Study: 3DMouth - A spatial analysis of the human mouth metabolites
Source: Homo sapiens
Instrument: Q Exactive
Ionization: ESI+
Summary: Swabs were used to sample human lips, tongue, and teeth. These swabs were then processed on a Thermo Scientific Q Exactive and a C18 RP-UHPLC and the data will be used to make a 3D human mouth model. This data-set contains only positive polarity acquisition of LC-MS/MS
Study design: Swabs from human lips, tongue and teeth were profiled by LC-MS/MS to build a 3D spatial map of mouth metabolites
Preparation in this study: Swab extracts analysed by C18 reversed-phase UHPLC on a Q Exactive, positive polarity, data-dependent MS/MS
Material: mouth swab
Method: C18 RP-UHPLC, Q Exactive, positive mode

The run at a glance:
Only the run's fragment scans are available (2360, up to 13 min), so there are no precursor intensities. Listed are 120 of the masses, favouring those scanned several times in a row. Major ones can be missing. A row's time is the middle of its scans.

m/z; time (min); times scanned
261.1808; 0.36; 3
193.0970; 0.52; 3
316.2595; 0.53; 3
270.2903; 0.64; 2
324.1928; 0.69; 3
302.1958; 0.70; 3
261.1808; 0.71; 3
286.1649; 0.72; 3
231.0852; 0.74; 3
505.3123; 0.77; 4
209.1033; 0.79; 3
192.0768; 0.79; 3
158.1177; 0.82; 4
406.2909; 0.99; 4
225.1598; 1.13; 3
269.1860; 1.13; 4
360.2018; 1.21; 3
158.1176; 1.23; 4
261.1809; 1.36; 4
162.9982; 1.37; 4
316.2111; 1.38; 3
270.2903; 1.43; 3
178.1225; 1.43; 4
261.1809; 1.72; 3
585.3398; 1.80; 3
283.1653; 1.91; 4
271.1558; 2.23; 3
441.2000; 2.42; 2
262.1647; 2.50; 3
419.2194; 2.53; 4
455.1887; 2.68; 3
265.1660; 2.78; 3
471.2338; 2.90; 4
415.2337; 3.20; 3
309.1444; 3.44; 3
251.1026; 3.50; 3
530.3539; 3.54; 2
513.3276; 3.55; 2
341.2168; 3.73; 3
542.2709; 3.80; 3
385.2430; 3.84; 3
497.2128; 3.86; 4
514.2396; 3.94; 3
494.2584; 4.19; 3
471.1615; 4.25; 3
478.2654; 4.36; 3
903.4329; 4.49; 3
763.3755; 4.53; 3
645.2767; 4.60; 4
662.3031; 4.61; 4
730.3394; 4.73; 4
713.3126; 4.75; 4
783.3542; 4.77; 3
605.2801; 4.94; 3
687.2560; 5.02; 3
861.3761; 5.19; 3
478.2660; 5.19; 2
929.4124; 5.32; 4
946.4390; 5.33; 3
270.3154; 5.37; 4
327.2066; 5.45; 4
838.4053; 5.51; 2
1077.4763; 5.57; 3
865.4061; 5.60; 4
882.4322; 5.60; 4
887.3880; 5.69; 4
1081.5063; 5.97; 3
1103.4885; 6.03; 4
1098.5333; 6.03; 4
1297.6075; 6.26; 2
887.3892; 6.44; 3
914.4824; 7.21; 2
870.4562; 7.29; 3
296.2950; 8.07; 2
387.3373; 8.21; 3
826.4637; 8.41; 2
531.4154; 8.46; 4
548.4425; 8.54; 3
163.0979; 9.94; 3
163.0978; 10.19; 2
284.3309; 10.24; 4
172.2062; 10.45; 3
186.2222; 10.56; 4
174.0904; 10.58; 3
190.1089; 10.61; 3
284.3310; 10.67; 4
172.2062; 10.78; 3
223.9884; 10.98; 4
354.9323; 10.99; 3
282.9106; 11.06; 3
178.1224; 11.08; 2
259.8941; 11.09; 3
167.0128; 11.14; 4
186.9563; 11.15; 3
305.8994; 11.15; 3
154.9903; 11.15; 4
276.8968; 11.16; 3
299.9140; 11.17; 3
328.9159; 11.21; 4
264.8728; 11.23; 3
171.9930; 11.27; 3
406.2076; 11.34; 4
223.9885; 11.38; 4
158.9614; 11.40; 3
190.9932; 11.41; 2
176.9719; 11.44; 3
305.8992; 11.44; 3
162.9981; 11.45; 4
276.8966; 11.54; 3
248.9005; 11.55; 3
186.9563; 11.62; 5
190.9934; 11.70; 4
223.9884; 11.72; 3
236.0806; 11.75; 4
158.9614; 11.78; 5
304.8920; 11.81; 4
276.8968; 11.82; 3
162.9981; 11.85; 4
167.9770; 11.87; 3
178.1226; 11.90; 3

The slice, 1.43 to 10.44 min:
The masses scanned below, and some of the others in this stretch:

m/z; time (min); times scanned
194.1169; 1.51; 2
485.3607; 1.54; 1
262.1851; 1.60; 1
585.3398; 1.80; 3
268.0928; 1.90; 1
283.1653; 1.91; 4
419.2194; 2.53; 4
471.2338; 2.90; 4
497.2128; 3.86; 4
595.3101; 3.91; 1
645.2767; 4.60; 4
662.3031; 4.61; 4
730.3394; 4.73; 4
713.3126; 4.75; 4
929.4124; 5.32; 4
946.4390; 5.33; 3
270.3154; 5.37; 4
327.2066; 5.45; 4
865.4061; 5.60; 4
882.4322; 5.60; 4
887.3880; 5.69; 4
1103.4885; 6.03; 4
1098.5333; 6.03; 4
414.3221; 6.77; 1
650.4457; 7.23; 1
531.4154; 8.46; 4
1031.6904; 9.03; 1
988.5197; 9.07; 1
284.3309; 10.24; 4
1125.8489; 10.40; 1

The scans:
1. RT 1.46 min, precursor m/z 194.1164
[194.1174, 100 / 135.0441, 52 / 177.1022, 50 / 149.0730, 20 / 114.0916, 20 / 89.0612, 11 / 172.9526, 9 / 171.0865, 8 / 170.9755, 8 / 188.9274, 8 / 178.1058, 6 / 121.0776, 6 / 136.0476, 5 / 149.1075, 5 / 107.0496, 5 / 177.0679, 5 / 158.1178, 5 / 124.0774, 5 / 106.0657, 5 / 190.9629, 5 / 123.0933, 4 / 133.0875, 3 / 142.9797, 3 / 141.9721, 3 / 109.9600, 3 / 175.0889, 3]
Peaks explained: 135.0441 C8H7O2+, 114.0916 C6H12NO+, 107.0496 C7H7O+. Ion formula C11H16NO2+; adduct and structure open.

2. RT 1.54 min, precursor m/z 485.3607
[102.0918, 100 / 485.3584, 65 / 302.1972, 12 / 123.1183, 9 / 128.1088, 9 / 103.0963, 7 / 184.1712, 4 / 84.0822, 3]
Assigned product ions: 302.1972 C15H28NO5+, 123.1183 C9H15+, 102.0918 C5H12NO+. Likely CC1(C)CC(OC(=O)CCC(=O)OC2CC(C)(C)N(CCO)C(C)(C)C2)CC(C)(C)N1CCO (C26H48N2O6, [M+H]+). Confidence 0.72.
Structure candidates for C26H48N2O6 [M+H]+, most likely first: CC1(C)CC(OC(=O)CCC(=O)OC2CC(C)(C)N(CCO)C(C)(C)C2)CC(C)(C)N1CCO: 0.72; CCON1C(C)(C)CC(OC(=O)CCC(=O)OC2CC(C)(C)N(OCC)C(C)(C)C2)CC1(C)C: 0.04; something else: 0.24

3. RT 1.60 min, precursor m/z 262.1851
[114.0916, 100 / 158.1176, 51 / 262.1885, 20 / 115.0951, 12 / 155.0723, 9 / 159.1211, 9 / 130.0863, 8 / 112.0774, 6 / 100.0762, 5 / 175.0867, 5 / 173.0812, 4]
C12H25N2O4+; most likely C12H24N2O4 as [M+H]+. No structure assigned. The selected precursor is its M+1 isotope peak. Confidence 0.80.

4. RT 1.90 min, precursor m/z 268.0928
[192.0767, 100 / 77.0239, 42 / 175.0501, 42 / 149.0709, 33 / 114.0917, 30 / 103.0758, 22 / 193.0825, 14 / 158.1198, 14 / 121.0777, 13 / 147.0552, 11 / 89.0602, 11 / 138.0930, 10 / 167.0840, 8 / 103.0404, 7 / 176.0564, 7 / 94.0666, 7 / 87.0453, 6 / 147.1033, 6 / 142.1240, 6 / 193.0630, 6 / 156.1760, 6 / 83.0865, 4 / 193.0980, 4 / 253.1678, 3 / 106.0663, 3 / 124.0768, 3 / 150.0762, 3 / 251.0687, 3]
Fragments: 192.0767 C9H10N3O2+, 175.0501 C9H7N2O2+, 149.0709 C8H9N2O+, 77.0239 C2H5O3+. C11H14N3O5+; most likely C11H13N3O5 as [M+H]+. No structure assigned. Confidence 0.97.

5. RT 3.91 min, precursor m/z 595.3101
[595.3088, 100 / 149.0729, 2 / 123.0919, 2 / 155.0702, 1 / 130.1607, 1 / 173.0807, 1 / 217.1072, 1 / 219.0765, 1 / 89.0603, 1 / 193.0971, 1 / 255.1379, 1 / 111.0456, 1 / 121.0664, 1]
C26H52KO12+; most likely C26H52O12 as [M+K]+. No structure assigned. Confidence 0.91. Class: Organooxygen compounds. Another ion of the same compound would help confirm this.

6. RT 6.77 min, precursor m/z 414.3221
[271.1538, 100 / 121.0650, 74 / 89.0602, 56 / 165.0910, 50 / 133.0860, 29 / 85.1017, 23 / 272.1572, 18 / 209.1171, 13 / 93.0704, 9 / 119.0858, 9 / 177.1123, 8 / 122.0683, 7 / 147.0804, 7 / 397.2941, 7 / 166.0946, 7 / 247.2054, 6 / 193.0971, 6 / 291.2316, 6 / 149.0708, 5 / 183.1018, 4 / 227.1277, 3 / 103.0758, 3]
Assigned product ions: 271.1538 C14H23O5+, 121.0650 C8H9O+. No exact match. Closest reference: MG 18:3 ([M+NH4]+ 370.2952), shifted by +44.0262 (+C2H4O). So [M+NH4]+ of C23H40O5. The scaffold is a hypothesis.

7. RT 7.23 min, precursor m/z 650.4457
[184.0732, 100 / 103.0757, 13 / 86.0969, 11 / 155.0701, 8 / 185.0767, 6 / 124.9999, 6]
Fragment formulas: 184.0732 C5H15NO4P+, 103.0757 C5H11O2+, 86.0969 C5H12N+. Best ion formula, uncertain: C33H65NO9P+. Confidence 0.80.

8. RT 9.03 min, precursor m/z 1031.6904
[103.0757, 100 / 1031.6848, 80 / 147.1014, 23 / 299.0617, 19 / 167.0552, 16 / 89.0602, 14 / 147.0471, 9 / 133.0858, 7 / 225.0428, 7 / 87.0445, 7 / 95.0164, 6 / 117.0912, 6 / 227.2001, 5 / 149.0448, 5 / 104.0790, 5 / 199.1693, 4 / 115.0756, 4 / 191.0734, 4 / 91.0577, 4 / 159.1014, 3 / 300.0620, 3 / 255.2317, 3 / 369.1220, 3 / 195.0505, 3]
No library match. Formula: undetermined. By mass alone: 89.0602 C4H9O2+, 87.0445 C4H7O2+.

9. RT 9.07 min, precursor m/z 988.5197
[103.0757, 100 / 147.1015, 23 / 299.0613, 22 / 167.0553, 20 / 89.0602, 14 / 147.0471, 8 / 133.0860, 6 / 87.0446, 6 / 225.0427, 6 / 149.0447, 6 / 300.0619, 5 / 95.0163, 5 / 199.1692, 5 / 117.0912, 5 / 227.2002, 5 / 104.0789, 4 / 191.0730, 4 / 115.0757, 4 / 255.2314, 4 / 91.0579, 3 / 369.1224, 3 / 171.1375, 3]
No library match. Formula: undetermined. By mass alone: 89.0602 C4H9O2+, 87.0446 C4H7O2+.

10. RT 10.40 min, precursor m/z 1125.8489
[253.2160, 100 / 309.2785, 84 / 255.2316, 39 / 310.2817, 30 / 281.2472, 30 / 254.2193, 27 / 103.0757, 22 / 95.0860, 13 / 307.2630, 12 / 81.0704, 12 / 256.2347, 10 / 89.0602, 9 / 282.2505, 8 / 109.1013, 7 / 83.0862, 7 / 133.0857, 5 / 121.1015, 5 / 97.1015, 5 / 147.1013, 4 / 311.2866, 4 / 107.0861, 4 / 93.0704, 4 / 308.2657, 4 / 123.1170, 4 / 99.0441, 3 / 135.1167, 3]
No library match. Formula: undetermined. By mass alone: 109.1013 C8H13+, 95.0860 C7H11+, 89.0602 C4H9O2+, 83.0862 C6H11+, 81.0704 C6H9+.

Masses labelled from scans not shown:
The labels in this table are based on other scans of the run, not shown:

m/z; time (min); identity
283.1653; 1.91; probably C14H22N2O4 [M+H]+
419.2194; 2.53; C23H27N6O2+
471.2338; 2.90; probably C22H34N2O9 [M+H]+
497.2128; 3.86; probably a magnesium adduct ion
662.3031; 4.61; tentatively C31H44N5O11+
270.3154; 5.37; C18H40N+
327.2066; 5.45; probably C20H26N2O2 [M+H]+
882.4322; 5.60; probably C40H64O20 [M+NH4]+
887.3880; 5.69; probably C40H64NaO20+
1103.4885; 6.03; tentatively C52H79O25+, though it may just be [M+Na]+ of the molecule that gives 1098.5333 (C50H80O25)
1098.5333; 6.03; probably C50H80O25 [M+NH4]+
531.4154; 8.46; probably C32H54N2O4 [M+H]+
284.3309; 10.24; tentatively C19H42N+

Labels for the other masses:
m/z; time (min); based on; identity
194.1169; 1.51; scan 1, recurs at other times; probably C11H16NO2+ (perhaps background, or a peak's tail)
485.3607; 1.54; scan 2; likely CC1(C)CC(OC(=O)CCC(=O)OC2CC(C)(C)N(CCO)C(C)(C)C2)CC(C)(C)N1CCO, C26H48N2O6 [M+H]+, usually a lab contaminant
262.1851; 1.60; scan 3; perhaps an isotope peak of C12H25N2O4+
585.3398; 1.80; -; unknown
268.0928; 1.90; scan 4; probably C11H13N3O5 [M+H]+
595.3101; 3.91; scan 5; probably C26H52O12 [M+K]+, in a PEG-type series, so probably a contaminant
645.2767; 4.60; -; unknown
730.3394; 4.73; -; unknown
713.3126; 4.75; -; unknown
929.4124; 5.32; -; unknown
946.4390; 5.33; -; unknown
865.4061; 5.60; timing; probably [M+H]+ of the molecule that gives 882.4322 (C40H64O20)
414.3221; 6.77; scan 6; probably C23H40O5 [M+NH4]+
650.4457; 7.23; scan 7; tentatively C33H65NO9P+
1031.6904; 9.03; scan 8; unknown
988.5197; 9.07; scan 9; unknown
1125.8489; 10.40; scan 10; unknown

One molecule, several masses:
- At 5.60 min, 2 masses probably come from one molecule, C40H64O20: 882.4322 [M+NH4]+ and 865.4061 [M+H]+.